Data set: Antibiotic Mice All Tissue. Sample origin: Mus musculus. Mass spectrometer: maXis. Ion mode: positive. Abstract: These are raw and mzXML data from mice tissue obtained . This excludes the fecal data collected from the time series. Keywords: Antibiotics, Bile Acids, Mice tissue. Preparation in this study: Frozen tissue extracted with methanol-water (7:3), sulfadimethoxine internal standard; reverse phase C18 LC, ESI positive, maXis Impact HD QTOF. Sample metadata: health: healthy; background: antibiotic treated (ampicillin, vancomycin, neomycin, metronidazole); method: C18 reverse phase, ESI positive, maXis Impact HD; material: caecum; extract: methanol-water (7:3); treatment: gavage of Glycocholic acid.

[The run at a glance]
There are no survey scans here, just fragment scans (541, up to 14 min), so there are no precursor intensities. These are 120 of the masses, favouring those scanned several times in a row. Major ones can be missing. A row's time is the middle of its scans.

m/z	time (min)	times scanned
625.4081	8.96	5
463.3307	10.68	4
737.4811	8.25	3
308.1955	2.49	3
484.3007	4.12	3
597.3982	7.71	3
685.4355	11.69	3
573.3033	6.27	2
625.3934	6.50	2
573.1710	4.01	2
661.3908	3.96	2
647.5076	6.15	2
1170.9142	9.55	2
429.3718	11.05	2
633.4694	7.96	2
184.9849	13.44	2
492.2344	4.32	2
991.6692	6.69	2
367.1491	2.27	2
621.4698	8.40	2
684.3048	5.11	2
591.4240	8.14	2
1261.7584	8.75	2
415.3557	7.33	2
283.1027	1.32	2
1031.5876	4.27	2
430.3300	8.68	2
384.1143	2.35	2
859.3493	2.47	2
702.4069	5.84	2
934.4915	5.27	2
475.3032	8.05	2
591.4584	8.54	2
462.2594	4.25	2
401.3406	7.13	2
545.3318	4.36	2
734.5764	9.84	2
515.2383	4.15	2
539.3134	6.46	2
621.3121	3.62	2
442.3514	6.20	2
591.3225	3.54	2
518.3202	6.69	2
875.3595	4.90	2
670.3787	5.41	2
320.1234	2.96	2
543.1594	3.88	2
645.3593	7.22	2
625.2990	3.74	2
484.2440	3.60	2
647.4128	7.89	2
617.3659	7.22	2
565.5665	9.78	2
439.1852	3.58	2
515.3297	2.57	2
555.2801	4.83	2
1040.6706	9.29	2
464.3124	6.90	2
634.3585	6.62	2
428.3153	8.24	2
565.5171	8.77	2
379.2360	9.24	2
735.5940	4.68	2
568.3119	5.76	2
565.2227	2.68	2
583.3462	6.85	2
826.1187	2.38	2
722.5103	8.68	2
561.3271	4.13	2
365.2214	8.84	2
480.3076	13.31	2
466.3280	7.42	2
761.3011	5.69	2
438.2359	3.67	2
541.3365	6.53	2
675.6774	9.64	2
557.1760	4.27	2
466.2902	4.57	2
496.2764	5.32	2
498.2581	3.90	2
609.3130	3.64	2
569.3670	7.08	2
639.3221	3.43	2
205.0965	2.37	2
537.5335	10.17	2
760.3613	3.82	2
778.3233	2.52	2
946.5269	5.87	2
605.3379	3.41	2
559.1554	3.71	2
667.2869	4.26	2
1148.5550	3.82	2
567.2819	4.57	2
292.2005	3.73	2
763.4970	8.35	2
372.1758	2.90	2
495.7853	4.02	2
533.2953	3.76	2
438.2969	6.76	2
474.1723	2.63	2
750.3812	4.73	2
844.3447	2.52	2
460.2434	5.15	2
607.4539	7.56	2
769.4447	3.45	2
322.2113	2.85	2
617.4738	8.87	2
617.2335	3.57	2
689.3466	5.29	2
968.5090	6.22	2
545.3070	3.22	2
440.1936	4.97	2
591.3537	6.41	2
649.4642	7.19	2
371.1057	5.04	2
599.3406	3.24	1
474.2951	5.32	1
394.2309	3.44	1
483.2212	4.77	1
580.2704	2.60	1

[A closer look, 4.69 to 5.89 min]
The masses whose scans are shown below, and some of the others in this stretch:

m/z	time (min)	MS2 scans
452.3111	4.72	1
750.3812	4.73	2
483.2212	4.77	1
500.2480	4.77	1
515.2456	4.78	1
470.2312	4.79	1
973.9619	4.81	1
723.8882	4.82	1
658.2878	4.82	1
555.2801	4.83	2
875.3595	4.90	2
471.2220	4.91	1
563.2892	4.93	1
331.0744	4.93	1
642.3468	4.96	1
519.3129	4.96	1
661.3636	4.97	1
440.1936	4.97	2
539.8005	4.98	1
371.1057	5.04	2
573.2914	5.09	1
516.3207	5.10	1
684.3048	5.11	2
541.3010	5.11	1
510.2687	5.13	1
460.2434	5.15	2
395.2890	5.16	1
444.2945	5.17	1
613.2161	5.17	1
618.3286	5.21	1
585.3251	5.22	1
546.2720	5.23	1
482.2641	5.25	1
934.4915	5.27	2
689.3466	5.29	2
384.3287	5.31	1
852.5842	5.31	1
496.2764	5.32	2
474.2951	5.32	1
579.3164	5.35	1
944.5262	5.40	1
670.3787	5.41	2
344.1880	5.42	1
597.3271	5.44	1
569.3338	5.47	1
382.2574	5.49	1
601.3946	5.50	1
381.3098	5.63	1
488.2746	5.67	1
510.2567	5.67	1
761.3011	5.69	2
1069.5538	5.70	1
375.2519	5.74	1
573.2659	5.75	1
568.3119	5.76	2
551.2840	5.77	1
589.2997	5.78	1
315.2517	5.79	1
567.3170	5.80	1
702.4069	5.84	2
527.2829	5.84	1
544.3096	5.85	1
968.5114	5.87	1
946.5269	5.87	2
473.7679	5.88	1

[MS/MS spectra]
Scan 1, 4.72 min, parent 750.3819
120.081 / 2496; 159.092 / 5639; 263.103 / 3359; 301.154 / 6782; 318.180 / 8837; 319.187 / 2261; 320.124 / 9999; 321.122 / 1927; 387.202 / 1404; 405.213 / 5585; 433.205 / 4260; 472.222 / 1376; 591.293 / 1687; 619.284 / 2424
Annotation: Likely formula C38H51N7O9 ([M+H]+, ion C38H52N7O9+). Likely class: Polypeptides.
Annotated peaks: 120.081 = C8H10N+; 301.154 = C17H21N2O3+; 318.180 = C17H24N3O3+; 321.122 = C19H17N2O3+; 472.222 = C28H30N3O4+; 619.284 = C32H39N6O7+

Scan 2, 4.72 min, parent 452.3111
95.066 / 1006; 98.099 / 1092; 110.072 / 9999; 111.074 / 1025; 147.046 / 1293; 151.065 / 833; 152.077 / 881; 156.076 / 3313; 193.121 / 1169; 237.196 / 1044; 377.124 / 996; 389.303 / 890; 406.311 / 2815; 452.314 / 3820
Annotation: Likely formula C24H41N3O5 ([M+H]+, ion C24H42N3O5+).
Structure candidates for C24H41N3O5 [M+H]+, most likely first: O=C(O)CCCCCCCCCCCCCCCCC(=O)NC(Cc1cnc[nH]1)C(=O)O (in silico) 12%; other 88%
Annotated peaks: 110.072 = C5H8N3+; 156.076 = C6H10N3O2+; 193.121 = C10H15N3O+•; 237.196 = C14H25N2O+; 452.314 = C24H42N3O5+ (precursor)

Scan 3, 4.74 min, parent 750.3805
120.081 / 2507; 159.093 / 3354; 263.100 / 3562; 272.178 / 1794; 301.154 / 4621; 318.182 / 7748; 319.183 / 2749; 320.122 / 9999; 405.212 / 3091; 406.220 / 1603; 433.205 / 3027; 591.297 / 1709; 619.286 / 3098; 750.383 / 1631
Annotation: Likely formula C38H51N7O9 ([M+H]+, ion C38H52N7O9+). Likely class: Polypeptides. This scan alone may not settle the call.
Annotated peaks: 120.081 = C8H10N+; 301.154 = C17H21N2O3+; 591.297 = C36H39N4O4+; 619.286 = C32H39N6O7+; 750.383 = C38H52N7O9+ (precursor)

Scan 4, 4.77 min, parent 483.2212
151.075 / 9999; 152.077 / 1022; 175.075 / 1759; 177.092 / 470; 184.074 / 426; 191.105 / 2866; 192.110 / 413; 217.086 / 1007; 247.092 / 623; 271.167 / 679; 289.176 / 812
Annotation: Likely formula C24H34O10 ([M+H]+, ion C24H35O10+).
Annotated peaks: 151.075 = C9H11O2+; 175.075 = C11H11O2+; 191.105 = C12H15O2+; 217.086 = C13H13O3+; 271.167 = C18H23O2+

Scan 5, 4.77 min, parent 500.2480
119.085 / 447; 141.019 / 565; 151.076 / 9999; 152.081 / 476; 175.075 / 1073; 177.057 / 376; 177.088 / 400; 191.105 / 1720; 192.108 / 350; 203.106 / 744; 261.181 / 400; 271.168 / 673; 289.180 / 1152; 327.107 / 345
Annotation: Comes out with scan 4, and the two masses fit one molecule, C24H34O10, as [M+H]+ there and [M+NH4]+ here. So this ion is probably C24H38NO10+.
Annotated peaks: 119.085 = C9H11+; 151.076 = C9H11O2+; 175.075 = C11H11O2+; 191.105 = C12H15O2+; 203.106 = C13H15O2+; 271.168 = C18H23O2+; 289.180 = C21H23N+•

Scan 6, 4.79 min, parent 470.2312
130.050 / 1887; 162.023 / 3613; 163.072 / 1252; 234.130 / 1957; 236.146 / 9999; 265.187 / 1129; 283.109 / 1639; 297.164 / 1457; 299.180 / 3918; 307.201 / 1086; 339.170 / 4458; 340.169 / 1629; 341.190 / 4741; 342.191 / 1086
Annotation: Losses from the precursor: C5H7NO3 to 341.190.

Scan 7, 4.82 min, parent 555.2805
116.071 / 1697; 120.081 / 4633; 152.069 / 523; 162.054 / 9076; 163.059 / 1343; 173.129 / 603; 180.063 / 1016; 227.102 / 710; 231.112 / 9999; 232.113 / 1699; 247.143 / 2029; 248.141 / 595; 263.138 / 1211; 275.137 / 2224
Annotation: Likely formula C29H38N4O7 ([M+H]+, ion C29H39N4O7+).
Structure candidates for C29H38N4O7 [M+H]+, most likely first: CC(C)CC(N)C(=O)NC(C(=O)NC(Cc1ccccc1)C(=O)N1CCCC1C(=O)O)C(O)c1ccc(O)cc1 (in silico) 14%; CC(C)CC(NC(=O)C(N)C(O)c1ccc(O)cc1)C(=O)NC(Cc1ccccc1)C(=O)N1CCCC1C(=O)O (in silico) 3%; other 83%
Annotated peaks: 116.071 = C5H10NO2+; 120.081 = C8H10N+; 162.054 = C9H8NO2+; 173.129 = C8H17N2O2+; 227.102 = C10H15N2O4+; 231.112 = C13H15N2O2+; 247.143 = C14H19N2O2+; 263.138 = C14H19N2O3+

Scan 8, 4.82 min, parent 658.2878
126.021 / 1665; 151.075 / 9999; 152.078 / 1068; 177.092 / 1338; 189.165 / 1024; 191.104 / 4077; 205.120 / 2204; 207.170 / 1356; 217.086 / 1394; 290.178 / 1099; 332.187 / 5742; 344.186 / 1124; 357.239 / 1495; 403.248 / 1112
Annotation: Level 4: C33H36FN9O5 | [M+H]+.
Annotated peaks: 177.092 = C8H14FO3+; 189.165 = C11H22FO+; 205.120 = C6H14FN6O+; 207.170 = C9H23N2O3+

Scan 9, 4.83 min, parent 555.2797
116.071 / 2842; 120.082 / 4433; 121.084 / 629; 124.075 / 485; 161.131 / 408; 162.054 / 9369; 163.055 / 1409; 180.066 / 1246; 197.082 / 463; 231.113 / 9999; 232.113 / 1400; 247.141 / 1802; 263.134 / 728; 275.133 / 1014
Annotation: Ion formula probably C29H39N4O7+.
Annotated peaks: 116.071 = C5H10NO2+; 124.075 = C7H10NO+; 162.054 = C9H8NO2+; 180.066 = C9H10NO3+; 197.082 = C11H9N4+; 231.113 = C13H15N2O2+; 263.134 = C9H19N4O5+; 275.133 = C10H19N4O5+

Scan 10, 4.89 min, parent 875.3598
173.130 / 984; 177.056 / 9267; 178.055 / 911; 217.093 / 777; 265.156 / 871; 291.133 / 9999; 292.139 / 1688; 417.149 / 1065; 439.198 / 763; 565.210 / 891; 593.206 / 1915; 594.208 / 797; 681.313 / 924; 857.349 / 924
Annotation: Ion formula probably C46H55N2O15+.
Annotated peaks: 291.133 = C15H19N2O4+; 417.149 = C17H25N2O10+; 565.210 = C24H37O15+; 593.206 = C28H35NO13+•; 857.349 = C46H53N2O14+ (H2O lost)

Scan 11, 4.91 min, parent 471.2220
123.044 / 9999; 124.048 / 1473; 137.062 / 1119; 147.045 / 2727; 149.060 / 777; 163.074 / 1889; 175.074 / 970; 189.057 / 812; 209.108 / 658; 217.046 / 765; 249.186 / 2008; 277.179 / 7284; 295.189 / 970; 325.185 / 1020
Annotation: Likely formula C23H34O10 ([M+H]+, ion C23H35O10+).
Annotated peaks: 123.044 = C7H7O2+; 149.060 = C9H9O2+; 163.074 = C10H11O2+; 175.074 = C11H11O2+; 277.179 = C17H25O3+; 295.189 = C17H27O4+; 325.185 = C14H29O8+

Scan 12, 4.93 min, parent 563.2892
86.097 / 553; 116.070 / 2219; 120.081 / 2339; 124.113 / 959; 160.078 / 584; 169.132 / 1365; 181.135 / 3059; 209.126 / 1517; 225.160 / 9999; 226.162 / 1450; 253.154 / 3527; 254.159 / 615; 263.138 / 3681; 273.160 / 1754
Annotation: Ion formula probably C28H43N4O6S+.
Annotated peaks: 86.097 = C5H12N+; 116.070 = C5H10NO2+; 120.081 = C8H10N+; 124.113 = C8H14N+; 160.078 = C7H14NOS+; 225.160 = C12H21N2O2+; 253.154 = C13H21N2O3+; 263.138 = C14H19N2O3+

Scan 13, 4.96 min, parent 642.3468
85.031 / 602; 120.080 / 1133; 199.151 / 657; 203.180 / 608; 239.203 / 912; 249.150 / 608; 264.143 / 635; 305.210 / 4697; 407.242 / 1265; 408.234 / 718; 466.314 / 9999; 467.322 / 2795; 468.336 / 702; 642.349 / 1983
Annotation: Ion formula probably C32H52NO12+.
Annotated peaks: 120.080 = C8H10N+; 264.143 = C11H22NO6+; 305.210 = C19H29O3+; 407.242 = C23H35O6+; 466.314 = C26H44NO6+; 467.322 = C26H45NO6+•; 642.349 = C32H52NO12+ (precursor)

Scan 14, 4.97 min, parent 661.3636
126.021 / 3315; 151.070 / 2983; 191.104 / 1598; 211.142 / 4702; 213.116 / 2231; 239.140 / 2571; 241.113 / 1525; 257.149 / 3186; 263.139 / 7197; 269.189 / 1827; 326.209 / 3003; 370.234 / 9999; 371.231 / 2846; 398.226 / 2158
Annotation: No confident match or formula.

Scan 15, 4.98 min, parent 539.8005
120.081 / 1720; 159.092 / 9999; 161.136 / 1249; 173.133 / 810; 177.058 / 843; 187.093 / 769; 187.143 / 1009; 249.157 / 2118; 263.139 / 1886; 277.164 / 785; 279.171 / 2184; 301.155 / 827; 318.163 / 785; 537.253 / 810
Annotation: By mass alone: 159.092 C10H11N2+.

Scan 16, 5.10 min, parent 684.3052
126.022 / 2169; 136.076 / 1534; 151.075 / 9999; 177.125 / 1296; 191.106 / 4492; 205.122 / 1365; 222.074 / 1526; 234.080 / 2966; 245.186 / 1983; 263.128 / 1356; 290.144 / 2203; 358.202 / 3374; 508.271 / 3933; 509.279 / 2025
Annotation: By mass alone: 136.076 C8H10NO+.

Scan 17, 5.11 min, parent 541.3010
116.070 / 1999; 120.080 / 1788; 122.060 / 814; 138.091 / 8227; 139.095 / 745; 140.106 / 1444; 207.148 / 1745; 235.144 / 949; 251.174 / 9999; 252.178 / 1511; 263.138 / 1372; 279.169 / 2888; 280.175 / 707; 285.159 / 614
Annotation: Likely formula C29H40N4O6 ([M+H]+, ion C29H41N4O6+).
Annotated peaks: 116.070 = C5H10NO2+; 120.080 = C8H10N+; 122.060 = C7H8NO+; 138.091 = C8H12NO+; 140.106 = C8H14NO+; 207.148 = C12H19N2O+; 235.144 = C13H19N2O2+; 251.174 = C14H23N2O2+; 263.138 = C14H19N2O3+; 279.169 = C15H23N2O3+; 285.159 = C17H21N2O2+

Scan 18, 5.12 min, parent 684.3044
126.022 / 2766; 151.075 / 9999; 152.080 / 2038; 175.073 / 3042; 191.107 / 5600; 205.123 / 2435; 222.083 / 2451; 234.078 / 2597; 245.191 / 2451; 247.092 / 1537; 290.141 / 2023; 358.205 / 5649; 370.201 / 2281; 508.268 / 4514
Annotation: Ion formula probably C33H50NO12S+.
Structure candidates for C33H49NO12S [M+H]+, most likely first: CC(=CCCC1(C)CCc2cc(OC3OC(C(=O)O)C(O)C(O)C3O)c(C)c(C)c2O1)CCC=C(C)CCC(=O)NCCS(=O)(=O)O (in silico) 14%; other 86%
Annotated peaks: 126.022 = C2H8NO3S+; 151.075 = C9H11O2+; 191.107 = C12H15O2+; 234.078 = C9H16NO4S+; 290.141 = C13H24NO4S+; 370.201 = C22H28NO4+; 508.268 = C30H38NO6+

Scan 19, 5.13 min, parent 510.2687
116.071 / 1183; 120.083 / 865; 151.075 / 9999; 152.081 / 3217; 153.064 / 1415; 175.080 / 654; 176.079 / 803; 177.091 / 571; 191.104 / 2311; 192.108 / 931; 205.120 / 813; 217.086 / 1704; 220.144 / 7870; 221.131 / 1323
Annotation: By mass alone: 116.071 C5H10NO2+.

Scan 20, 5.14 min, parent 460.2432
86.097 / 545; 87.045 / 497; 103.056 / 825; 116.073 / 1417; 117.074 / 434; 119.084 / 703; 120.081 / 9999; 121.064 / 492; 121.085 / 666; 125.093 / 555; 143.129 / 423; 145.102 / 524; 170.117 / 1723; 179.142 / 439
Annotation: Ion formula probably C24H34N3O6+.
Annotated peaks: 86.097 = C5H12N+; 87.045 = C4H7O2+; 119.084 = C9H11+; 120.081 = C8H10N+; 121.064 = C8H9O+; 170.117 = C9H16NO2+

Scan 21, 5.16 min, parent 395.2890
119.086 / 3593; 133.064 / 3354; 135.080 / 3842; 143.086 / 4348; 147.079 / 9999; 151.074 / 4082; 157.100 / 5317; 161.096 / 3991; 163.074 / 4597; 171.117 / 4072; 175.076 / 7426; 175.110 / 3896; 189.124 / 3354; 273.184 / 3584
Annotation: By mass alone: 171.117 C13H15+, 157.100 C12H13+, 143.086 C11H11+, 135.080 C9H11O+.

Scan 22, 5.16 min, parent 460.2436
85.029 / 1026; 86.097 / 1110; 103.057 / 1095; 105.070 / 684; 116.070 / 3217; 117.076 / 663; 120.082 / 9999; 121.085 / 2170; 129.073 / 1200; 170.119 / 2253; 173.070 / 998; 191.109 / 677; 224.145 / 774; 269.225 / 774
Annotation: By mass alone: 116.070 C5H10NO2+, 105.070 C8H9+, 86.097 C5H12N+.

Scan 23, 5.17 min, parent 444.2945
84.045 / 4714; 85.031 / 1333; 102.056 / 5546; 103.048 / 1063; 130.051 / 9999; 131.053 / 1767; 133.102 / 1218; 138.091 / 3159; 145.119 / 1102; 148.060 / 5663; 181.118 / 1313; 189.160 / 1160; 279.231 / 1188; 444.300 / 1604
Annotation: Ion formula probably C23H42NO7+.

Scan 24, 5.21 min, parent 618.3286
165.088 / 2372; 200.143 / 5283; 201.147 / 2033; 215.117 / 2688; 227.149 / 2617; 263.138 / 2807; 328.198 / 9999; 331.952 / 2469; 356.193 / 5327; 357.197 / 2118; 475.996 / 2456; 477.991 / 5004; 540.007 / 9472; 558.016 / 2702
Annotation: Unknown.

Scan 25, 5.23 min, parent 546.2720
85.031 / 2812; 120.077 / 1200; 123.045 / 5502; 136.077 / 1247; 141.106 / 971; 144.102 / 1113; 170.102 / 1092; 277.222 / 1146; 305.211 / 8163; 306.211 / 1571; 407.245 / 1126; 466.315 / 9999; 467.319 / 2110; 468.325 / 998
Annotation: Losses from the precursor: SO3 to 466.315. By mass alone: 144.102 C7H14NO2+.

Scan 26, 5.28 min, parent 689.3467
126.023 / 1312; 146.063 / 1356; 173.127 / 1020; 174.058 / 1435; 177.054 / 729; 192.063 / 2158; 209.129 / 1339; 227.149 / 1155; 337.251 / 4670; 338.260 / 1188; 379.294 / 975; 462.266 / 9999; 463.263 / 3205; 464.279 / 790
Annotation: Ion formula probably C36H53N2O9S+.
Structure candidates for C36H52N2O9S [M+H]+, most likely first: CC(CCC(=O)NCCS(=O)(=O)O)C1CCC2C3C(O)CC4CC(OC(=O)CC5C(=O)Nc6ccccc65)CCC4(C)C3CC(O)C12C (in silico) 16%; other 84%
Annotated peaks: 146.063 = C6H12NOS+; 173.127 = C8H17N2O2+; 174.058 = C7H12NO2S+; 177.054 = C10H9O3+; 338.260 = C24H34O+•; 379.294 = C22H39N2O3+; 462.266 = C26H40NO4S+; 464.279 = C29H38NO4+

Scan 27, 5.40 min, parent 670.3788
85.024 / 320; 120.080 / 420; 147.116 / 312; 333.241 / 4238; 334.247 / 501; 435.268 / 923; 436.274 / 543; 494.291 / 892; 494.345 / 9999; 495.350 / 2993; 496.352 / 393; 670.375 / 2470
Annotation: Likely formula C34H55NO12 ([M+H]+, ion C34H56NO12+).
Structure candidates for C34H55NO12 [M+H]+, most likely first: C[N+](C)(C)CC(CC(=O)[O-])OC(=O)CCCCCCCCCCCCCCc1cc(O)cc(OC2OC(C(=O)O)C(O)C(O)C2O)c1 (in silico) 22%; other 78%
Annotated peaks: 120.080 = C8H10N+; 333.241 = C21H33O3+; 494.345 = C28H48NO6+; 670.375 = C34H56NO12+ (precursor)

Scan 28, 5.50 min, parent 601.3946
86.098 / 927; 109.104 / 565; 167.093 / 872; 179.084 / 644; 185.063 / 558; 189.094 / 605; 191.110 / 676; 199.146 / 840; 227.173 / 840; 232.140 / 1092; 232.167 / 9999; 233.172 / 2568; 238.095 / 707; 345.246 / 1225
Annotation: Not annotated.

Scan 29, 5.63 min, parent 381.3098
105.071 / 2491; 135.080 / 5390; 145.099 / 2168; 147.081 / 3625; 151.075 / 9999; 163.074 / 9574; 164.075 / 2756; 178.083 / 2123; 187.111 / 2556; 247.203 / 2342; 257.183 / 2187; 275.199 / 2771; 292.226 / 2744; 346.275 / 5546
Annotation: By mass alone: 151.075 C9H11O2+, 135.080 C9H11O+.

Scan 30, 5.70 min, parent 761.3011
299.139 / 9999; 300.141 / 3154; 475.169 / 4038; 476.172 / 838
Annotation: [M+H]+ of C39H44N4O12; a weak lead is Bilirubin glucuronide, C=CC1=C(C)C(=Cc2[nH]c(Cc3[nH]c(C=C4NC(=O)C(C)=C4C=C)c(C)c3CCC(=O)O)c(CCC(=O)OC3OC(C(=O)O)C(O)C(O)C3O)c2C)NC1=O or something close to it. Likely class: Tetrapyrroles and derivatives.
Structure candidates for C39H44N4O12 [M+H]+, most likely first: Bilirubin glucuronide, C=CC1=C(C)C(=Cc2[nH]c(Cc3[nH]c(C=C4NC(=O)C(C)=C4C=C)c(C)c3CCC(=O)O)c(CCC(=O)OC3OC(C(=O)O)C(O)C(O)C3O)c2C)NC1=O 23%; mono(glucosyluronic acid)bilirubin, C=CC1=C(C)C(=Cc2[nH]c(Cc3[nH]c(C=C4NC(=O)C(C)=C4C=C)c(C)c3CCC(=O)OC3OC(C(=O)O)C(O)C(O)C3O)c(CCC(=O)O)c2C)NC1=O 21%; C=CC1=C(C)C(=Cc2[nH]c(Cc3[nH]c(C=C4NC(=O)C(C)=C4C=C)c(C)c3CCC(=O)O)c(CCC(=O)OC3C(O)C(O)OC(C(=O)O)C3O)c2C)NC1=O 3%; C=CC1=C(C)C(=Cc2[nH]c(Cc3[nH]c(C=C4NC(=O)C(C)=C4C=C)c(C)c3CCC(=O)O)c(CCC(=O)OC3C(O)OC(C(=O)O)C(O)C3O)c2C)NC1=O 3%; other 50%
Annotated peaks: 299.139 = C17H19N2O3+; 475.169 = C23H27N2O9+

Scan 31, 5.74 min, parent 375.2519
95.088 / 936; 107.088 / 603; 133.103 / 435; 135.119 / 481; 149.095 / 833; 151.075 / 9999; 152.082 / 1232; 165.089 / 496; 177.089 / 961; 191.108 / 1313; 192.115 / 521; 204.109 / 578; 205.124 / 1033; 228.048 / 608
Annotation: Ion formula probably C23H35O4+. This scan alone may not settle the call.
Annotated peaks: 149.095 = C10H13O+; 151.075 = C9H11O2+; 152.082 = C9H12O2+•

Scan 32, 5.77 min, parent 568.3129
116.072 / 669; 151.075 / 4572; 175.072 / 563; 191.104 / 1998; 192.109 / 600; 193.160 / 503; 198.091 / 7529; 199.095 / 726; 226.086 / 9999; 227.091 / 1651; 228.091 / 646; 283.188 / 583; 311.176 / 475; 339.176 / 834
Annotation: Ion formula probably C29H46NO10+. This scan alone may not settle the call.
Annotated peaks: 151.075 = C9H11O2+; 198.091 = C13H12NO+; 226.086 = C14H12NO2+

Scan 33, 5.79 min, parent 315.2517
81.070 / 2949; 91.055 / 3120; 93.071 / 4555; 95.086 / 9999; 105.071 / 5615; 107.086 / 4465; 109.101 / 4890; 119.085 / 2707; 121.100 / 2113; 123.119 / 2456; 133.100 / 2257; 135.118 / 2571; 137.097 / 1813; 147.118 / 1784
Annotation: Likely formula C18H34O4 ([M+H]+, ion C18H35O4+).

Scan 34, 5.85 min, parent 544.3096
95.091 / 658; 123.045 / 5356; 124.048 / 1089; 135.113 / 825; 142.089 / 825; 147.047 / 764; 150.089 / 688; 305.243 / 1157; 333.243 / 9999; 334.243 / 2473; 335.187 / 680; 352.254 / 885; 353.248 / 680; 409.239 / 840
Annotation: Ion formula probably C27H46NO10+. Another ion of the same compound would help confirm this.
Annotated peaks: 123.045 = C7H7O2+; 333.243 = C21H33O3+; 353.248 = C24H33O2+

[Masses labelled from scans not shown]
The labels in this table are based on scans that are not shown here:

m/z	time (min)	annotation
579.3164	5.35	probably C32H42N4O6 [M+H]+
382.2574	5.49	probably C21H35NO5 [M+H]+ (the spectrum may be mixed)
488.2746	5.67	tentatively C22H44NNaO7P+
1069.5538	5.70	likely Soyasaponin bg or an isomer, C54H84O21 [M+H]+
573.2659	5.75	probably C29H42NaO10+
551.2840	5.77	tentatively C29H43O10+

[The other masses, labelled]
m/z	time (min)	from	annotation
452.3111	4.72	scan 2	probably C24H41N3O5 [M+H]+
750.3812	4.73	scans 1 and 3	probably C38H51N7O9 [M+H]+
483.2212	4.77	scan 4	probably C24H34O10 [M+H]+
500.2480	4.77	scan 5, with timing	probably [M+NH4]+ of the molecule that gives 483.2212 (C24H34O10)
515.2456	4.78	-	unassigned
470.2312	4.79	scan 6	unassigned
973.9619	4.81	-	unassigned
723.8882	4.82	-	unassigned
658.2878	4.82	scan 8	probably C33H36FN9O5 [M+H]+
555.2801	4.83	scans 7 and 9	probably C29H38N4O7 [M+H]+
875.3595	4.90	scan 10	tentatively C46H55N2O15+
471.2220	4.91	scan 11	probably C23H34O10 [M+H]+
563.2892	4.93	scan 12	tentatively C28H43N4O6S+
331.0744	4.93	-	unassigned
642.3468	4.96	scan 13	tentatively C32H52NO12+
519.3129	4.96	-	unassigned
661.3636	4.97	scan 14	unassigned
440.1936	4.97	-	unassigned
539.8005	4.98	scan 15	unassigned
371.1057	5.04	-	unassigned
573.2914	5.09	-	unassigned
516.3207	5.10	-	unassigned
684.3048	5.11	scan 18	tentatively C33H50NO12S+
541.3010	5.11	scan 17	probably C29H40N4O6 [M+H]+
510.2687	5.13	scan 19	unassigned
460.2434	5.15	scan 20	tentatively C24H34N3O6+
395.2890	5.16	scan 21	unassigned
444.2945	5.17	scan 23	tentatively C23H42NO7+
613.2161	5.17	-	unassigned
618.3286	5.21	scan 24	unassigned
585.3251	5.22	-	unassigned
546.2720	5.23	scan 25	unassigned
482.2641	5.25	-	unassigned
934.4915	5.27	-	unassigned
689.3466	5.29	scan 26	tentatively C36H53N2O9S+
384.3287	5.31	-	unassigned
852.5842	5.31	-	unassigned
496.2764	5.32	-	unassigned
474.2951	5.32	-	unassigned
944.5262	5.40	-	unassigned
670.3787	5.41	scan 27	probably C34H55NO12 [M+H]+
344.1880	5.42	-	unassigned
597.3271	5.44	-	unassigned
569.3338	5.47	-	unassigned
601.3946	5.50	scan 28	unassigned
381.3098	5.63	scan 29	unassigned
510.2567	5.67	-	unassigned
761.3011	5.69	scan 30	tentatively Bilirubin glucuronide or an isomer, C39H44N4O12 [M+H]+
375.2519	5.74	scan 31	tentatively C23H35O4+
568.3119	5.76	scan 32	tentatively C29H46NO10+
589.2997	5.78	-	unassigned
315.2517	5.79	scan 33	probably C18H34O4 [M+H]+
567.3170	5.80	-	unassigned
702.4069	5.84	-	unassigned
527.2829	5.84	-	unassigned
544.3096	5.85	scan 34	tentatively C27H46NO10+
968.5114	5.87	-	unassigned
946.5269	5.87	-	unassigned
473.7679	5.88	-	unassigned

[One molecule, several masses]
- At 4.77 min, 2 masses probably come from one molecule, C24H34O10: 483.2212 [M+H]+ and 500.2480 [M+NH4]+.